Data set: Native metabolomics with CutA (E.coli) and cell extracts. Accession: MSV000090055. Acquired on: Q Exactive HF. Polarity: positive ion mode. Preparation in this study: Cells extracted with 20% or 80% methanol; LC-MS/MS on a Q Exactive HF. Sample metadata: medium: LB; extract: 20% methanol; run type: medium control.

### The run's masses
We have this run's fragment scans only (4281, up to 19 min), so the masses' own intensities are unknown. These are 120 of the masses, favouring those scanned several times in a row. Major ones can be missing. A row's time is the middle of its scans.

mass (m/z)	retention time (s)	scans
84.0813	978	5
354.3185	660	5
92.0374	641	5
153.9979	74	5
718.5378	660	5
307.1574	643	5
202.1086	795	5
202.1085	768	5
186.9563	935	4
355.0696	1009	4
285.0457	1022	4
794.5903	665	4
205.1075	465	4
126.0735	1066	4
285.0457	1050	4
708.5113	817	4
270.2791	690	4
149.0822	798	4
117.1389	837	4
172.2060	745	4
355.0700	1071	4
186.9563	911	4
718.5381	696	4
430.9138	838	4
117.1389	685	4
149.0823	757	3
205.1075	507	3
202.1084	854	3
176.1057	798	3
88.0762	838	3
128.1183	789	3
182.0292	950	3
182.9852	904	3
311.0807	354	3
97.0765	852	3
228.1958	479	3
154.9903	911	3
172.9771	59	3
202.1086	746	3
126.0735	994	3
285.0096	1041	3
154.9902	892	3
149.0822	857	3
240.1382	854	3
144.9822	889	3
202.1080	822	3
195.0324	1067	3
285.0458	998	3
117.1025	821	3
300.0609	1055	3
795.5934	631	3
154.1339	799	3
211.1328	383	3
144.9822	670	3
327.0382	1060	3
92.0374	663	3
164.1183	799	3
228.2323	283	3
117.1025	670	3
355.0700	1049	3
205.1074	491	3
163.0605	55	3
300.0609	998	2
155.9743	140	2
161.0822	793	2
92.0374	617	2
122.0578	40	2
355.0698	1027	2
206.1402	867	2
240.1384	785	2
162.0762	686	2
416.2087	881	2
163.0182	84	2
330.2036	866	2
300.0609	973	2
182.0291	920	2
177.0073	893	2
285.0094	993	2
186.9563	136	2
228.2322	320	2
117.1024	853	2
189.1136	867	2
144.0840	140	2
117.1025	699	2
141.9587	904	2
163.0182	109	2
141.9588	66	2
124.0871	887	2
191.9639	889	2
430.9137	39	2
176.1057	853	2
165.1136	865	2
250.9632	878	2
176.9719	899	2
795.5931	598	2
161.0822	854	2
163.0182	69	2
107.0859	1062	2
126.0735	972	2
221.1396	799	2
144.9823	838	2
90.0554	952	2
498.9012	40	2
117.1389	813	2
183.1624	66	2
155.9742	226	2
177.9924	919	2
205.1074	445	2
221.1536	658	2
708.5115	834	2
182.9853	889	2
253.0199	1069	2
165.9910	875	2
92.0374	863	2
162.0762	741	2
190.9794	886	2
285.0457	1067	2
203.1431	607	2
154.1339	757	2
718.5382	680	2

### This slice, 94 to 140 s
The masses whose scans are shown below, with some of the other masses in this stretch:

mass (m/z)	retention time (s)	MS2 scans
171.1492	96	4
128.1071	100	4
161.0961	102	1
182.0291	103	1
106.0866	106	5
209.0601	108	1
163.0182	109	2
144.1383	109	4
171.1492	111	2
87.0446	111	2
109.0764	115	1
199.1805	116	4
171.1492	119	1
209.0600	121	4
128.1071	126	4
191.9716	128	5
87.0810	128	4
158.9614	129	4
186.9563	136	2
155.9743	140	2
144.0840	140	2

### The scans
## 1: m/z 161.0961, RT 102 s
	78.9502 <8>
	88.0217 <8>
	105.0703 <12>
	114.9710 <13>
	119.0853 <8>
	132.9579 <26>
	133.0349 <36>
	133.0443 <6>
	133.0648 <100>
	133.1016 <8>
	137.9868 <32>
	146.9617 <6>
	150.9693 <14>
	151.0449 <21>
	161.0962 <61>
Ion formula C11H13O+; adduct and structure open.

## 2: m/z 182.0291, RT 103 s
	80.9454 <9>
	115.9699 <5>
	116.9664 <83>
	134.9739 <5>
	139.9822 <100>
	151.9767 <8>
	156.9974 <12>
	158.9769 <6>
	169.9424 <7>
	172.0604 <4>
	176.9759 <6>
Reads as inorganic or metal-containing ion.

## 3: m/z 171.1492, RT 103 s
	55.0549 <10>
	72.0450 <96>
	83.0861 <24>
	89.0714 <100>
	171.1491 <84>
C9H19N2O+; most likely C9H18N2O as [M+H]+. No structure assigned.
Candidates for C9H18N2O [M+H]+, with the chance of each:
- 3-Cyclohexyl-1,1-dimethylurea, CN(C)C(=O)NC1CCCCC1, p=28%
- none of these, p=72%
Peak assignments:
- 55.0549 C4H7+ (C5H12N2O lost)
- 72.0450 C3H6NO+ (C6H13N lost)
- 83.0861 C6H11+ (C3H8N2O lost)
- 89.0714 C3H9N2O+ (C6H10 lost)
- 171.1491 C9H19N2O+ precursor

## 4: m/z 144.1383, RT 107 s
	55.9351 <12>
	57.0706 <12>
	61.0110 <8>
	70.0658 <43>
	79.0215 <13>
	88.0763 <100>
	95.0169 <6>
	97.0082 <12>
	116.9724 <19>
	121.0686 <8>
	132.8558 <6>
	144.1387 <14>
C8H18NO+; most likely C8H17NO as [M+H]+. No structure assigned.
Peak assignments:
- 57.0706 C4H9+ (C4H9NO lost)
- 70.0658 C4H8N+ (C4H10O lost)
- 88.0763 C4H10NO+ (C4H8 lost)
- 144.1387 C8H18NO+ precursor

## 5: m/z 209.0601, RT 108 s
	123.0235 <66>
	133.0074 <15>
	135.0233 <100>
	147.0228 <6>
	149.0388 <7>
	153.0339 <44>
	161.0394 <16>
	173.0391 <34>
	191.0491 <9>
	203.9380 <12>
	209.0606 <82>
Level 4: C14H9O2+.

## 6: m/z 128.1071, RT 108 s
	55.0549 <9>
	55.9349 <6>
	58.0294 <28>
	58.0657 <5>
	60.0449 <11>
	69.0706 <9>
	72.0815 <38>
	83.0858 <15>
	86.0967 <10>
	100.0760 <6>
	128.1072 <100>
Ion formula C7H14NO+; adduct and structure open.
Peak assignments:
- 55.0549 C4H7+ (C3H7NO lost)
- 58.0294 C2H4NO+ (C5H10 lost)
- 58.0657 C3H8N+ (C4H6O lost)
- 60.0449 C2H6NO+ (C5H8 lost)
- 69.0706 C5H9+ (C2H5NO lost)
- 72.0815 C4H10N+ (C3H4O lost)
- 83.0858 C6H11+ (CH3NO lost)
- 86.0967 C5H12N+ (C2H2O lost)
- 100.0760 C5H10NO+ (C2H4 lost)
- 128.1072 C7H14NO+ precursor

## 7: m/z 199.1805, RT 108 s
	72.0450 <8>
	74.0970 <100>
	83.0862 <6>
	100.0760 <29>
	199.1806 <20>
C11H23N2O+; most likely C11H22N2O as [M+H]+. No structure assigned. Likely class: Organic carbonic acids and derivatives.
Candidates for C11H22N2O [M+H]+, with the chance of each:
- 3-cyclohexyl-1,1-diethylurea, CCN(CC)C(=O)NC1CCCCC1, p=20%
- none of these, p=80%
Peak assignments:
- 72.0450 C3H6NO+ (C8H17N lost)
- 74.0970 C4H12N+ (C7H11NO lost)
- 83.0862 C6H11+ (C5H12N2O lost)
- 100.0760 C5H10NO+ (C6H13N lost)
- 199.1806 C11H23N2O+ precursor

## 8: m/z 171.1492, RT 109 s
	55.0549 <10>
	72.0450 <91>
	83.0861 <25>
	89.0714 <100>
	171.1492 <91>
C9H19N2O+; most likely C9H18N2O as [M+H]+. No structure assigned.
Candidates for C9H18N2O [M+H]+, with the chance of each:
- 3-Cyclohexyl-1,1-dimethylurea, CN(C)C(=O)NC1CCCCC1, p=28%
- none of these, p=72%
Peak assignments:
- 55.0549 C4H7+ (C5H12N2O lost)
- 72.0450 C3H6NO+ (C6H13N lost)
- 83.0861 C6H11+ (C3H8N2O lost)
- 89.0714 C3H9N2O+ (C6H10 lost)
- 171.1492 C9H19N2O+ precursor

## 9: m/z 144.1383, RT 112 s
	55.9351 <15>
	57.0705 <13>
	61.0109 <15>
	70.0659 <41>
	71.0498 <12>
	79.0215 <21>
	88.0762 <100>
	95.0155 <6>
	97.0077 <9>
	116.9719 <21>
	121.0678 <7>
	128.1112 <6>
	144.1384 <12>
C8H18NO+; most likely C8H17NO as [M+H]+. No structure assigned.
Peak assignments:
- 57.0705 C4H9+ (C4H9NO lost)
- 70.0659 C4H8N+ (C4H10O lost)
- 71.0498 C4H7O+ (C4H11N lost)
- 88.0762 C4H10NO+ (C4H8 lost)
- 144.1384 C8H18NO+ precursor

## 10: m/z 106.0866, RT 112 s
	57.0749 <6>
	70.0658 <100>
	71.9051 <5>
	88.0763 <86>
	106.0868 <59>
C4H12NO2+; most likely C4H11NO2 as [M+H]+. No structure assigned.
Candidates for C4H11NO2 [M+H]+, with the chance of each:
- Diethanolamine, OCCNCCO, p=14%
- 1-[hydroxy(methyl)amino]propan-2-ol, CC(O)CN(C)O, p=11%
- 1-aminobutane-1,3-diol, CC(O)CC(N)O, p=5%
- 1-(methylamino)propane-2,2-diol, CNCC(C)(O)O, p=4%
- 2-(methylamino)propane-1,1-diol, CNC(C)C(O)O, p=3%
- none of these, p=63%
Peak assignments:
- 70.0658 C4H8N+ (2 H2O lost)
- 88.0763 C4H10NO+ (H2O lost)
- 106.0868 C4H12NO2+ precursor

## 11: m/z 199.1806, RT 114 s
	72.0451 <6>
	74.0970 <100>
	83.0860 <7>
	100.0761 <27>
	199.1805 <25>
C11H23N2O+; most likely C11H22N2O as [M+H]+. No structure assigned. Likely class: Organic carbonic acids and derivatives.
Candidates for C11H22N2O [M+H]+, with the chance of each:
- 3-cyclohexyl-1,1-diethylurea, CCN(CC)C(=O)NC1CCCCC1, p=20%
- none of these, p=80%
Peak assignments:
- 72.0451 C3H6NO+ (C8H17N lost)
- 74.0970 C4H12N+ (C7H11NO lost)
- 83.0860 C6H11+ (C5H12N2O lost)
- 100.0761 C5H10NO+ (C6H13N lost)
- 199.1805 C11H23N2O+ precursor

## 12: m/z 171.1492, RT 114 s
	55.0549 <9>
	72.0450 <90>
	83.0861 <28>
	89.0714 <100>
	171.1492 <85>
C9H19N2O+; most likely C9H18N2O as [M+H]+. No structure assigned.
Candidates for C9H18N2O [M+H]+, with the chance of each:
- 3-Cyclohexyl-1,1-dimethylurea, CN(C)C(=O)NC1CCCCC1, p=28%
- none of these, p=72%
Peak assignments:
- 55.0549 C4H7+ (C5H12N2O lost)
- 72.0450 C3H6NO+ (C6H13N lost)
- 83.0861 C6H11+ (C3H8N2O lost)
- 89.0714 C3H9N2O+ (C6H10 lost)
- 171.1492 C9H19N2O+ precursor

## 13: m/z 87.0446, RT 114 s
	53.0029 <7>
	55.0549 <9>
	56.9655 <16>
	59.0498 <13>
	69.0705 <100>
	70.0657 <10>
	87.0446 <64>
Neutral losses: CO to 59.0498. No confident formula. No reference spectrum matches.

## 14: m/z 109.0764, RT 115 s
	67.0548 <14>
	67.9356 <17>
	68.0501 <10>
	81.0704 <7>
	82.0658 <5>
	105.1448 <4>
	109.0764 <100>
Ion formula C6H9N2+; adduct and structure open. Likely class: Diazines.
Peak assignments:
- 67.0548 C5H7+ (CH2N2 lost)
- 68.0501 C4H6N+ (C2H3N lost)
- 82.0658 C5H8N+ (HCN lost)
- 109.0764 C6H9N2+ precursor

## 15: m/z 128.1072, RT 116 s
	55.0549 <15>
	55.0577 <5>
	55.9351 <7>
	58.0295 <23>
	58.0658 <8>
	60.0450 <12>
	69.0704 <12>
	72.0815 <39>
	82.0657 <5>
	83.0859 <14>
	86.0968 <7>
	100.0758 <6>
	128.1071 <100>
Ion formula C7H14NO+; adduct and structure open.
Peak assignments:
- 55.0549 C4H7+ (C3H7NO lost)
- 58.0295 C2H4NO+ (C5H10 lost)
- 58.0658 C3H8N+ (C4H6O lost)
- 60.0450 C2H6NO+ (C5H8 lost)
- 69.0704 C5H9+ (C2H5NO lost)
- 72.0815 C4H10N+ (C3H4O lost)
- 82.0657 C5H8N+ (C2H6O lost)
- 83.0859 C6H11+ (CH3NO lost)
- 86.0968 C5H12N+ (C2H2O lost)
- 100.0758 C5H10NO+ (C2H4 lost)
- 128.1071 C7H14NO+ precursor

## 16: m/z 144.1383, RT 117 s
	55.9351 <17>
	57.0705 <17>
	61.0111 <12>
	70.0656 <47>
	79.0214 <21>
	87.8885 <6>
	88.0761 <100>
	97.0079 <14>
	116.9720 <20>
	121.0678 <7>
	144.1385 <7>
C8H18NO+; most likely C8H17NO as [M+H]+. No structure assigned.
Peak assignments:
- 57.0705 C4H9+ (C4H9NO lost)
- 70.0656 C4H8N+ (C4H10O lost)
- 88.0761 C4H10NO+ (C4H8 lost)
- 144.1385 C8H18NO+ precursor

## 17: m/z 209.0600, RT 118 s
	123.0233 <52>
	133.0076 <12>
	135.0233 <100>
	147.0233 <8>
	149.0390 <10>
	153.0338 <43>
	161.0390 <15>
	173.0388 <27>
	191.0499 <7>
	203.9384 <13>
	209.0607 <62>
Precursor ion composition C14H9O2+; no structure assigned.

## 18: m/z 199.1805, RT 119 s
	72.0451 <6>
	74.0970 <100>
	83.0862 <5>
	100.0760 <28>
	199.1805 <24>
C11H23N2O+; most likely C11H22N2O as [M+H]+. No structure assigned. Likely class: Organic carbonic acids and derivatives.
Candidates for C11H22N2O [M+H]+, with the chance of each:
- 3-cyclohexyl-1,1-diethylurea, CCN(CC)C(=O)NC1CCCCC1, p=20%
- none of these, p=80%
Peak assignments:
- 72.0451 C3H6NO+ (C8H17N lost)
- 74.0970 C4H12N+ (C7H11NO lost)
- 83.0862 C6H11+ (C5H12N2O lost)
- 100.0760 C5H10NO+ (C6H13N lost)
- 199.1805 C11H23N2O+ precursor

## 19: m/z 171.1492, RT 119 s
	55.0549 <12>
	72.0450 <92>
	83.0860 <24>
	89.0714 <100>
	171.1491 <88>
C9H19N2O+; most likely C9H18N2O as [M+H]+. No structure assigned.
Candidates for C9H18N2O [M+H]+, with the chance of each:
- 3-Cyclohexyl-1,1-dimethylurea, CN(C)C(=O)NC1CCCCC1, p=28%
- none of these, p=72%
Peak assignments:
- 55.0549 C4H7+ (C5H12N2O lost)
- 72.0450 C3H6NO+ (C6H13N lost)
- 83.0860 C6H11+ (C3H8N2O lost)
- 89.0714 C3H9N2O+ (C6H10 lost)
- 171.1491 C9H19N2O+ precursor

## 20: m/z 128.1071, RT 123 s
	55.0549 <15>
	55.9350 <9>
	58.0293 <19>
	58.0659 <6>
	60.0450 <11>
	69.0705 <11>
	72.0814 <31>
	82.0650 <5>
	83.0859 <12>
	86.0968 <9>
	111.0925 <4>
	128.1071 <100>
Ion formula C7H14NO+; adduct and structure open.
Peak assignments:
- 55.0549 C4H7+ (C3H7NO lost)
- 58.0293 C2H4NO+ (C5H10 lost)
- 58.0659 C3H8N+ (C4H6O lost)
- 60.0450 C2H6NO+ (C5H8 lost)
- 69.0705 C5H9+ (C2H5NO lost)
- 72.0814 C4H10N+ (C3H4O lost)
- 82.0650 C5H8N+ (C2H6O lost)
- 83.0859 C6H11+ (CH3NO lost)
- 86.0968 C5H12N+ (C2H2O lost)
- 128.1071 C7H14NO+ precursor

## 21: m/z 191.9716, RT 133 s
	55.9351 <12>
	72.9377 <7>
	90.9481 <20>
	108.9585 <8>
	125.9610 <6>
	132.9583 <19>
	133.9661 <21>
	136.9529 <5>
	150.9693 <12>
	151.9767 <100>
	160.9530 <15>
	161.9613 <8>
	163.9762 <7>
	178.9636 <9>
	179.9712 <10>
Reads as inorganic or metal-containing ion.

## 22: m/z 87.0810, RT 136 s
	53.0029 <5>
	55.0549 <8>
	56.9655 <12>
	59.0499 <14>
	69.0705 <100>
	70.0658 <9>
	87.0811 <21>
C5H11O+; most likely C5H10O as [M+H]+. No structure assigned.
Candidates for C5H10O [M+H]+, with the chance of each:
- Pentanal, CCCCC=O, p=28%
- Cyclopentanol, OC1CCCC1, p=6%
- 1-Penten-3-ol, C=CC(O)CC, p=5%
- Tetrahydropyran, C1CCOCC1, p=5%
- none of these, p=56%
Peak assignments:
- 55.0549 C4H7+ (CH4O lost)
- 59.0499 C3H7O+ (C2H4 lost)
- 69.0705 C5H9+ (H2O lost)
- 87.0811 C5H11O+ precursor

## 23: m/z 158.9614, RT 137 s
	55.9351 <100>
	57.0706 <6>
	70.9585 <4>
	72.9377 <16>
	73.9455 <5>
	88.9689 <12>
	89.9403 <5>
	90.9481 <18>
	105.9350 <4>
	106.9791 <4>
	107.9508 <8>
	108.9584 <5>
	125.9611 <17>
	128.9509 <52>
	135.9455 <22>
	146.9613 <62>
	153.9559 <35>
Reads as salt cluster ion.

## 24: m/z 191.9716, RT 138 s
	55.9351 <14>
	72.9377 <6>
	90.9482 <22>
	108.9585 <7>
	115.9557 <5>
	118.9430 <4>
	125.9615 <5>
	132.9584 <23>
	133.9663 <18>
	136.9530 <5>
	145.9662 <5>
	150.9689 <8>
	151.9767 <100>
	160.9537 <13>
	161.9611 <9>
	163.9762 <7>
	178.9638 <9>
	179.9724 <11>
Reads as inorganic or metal-containing ion.

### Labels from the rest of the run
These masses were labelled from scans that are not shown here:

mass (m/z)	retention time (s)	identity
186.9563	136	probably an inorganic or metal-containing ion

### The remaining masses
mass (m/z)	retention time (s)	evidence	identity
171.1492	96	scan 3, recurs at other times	probably C9H18N2O [M+H]+ (perhaps background, or a peak's tail)
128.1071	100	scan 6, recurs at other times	C7H14NO+ (perhaps background, or a peak's tail)
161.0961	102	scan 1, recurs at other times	probably C11H13O+ (perhaps background, or a peak's tail)
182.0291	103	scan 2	probably an inorganic or metal-containing ion
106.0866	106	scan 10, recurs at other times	probably C4H11NO2 [M+H]+ (perhaps background, or a peak's tail)
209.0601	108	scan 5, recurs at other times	C14H9O2+ (perhaps background, or a peak's tail)
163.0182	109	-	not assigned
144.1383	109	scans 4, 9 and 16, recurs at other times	probably C8H17NO [M+H]+ (perhaps background, or a peak's tail)
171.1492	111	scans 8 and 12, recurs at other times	probably C9H18N2O [M+H]+ (perhaps background, or a peak's tail)
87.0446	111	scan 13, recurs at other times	not assigned (perhaps background, or a peak's tail)
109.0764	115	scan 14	C6H9N2+
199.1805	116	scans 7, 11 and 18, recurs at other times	probably C11H22N2O [M+H]+ (perhaps background, or a peak's tail)
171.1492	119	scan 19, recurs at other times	probably C9H18N2O [M+H]+ (perhaps background, or a peak's tail)
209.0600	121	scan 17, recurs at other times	C14H9O2+ (perhaps background, or a peak's tail)
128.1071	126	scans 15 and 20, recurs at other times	C7H14NO+ (perhaps background, or a peak's tail)
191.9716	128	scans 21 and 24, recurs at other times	probably an inorganic or metal-containing ion (perhaps background, or a peak's tail)
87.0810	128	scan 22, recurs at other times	probably C5H10O [M+H]+ (perhaps background, or a peak's tail)
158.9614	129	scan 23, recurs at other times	probably a salt cluster ion (perhaps background, or a peak's tail)
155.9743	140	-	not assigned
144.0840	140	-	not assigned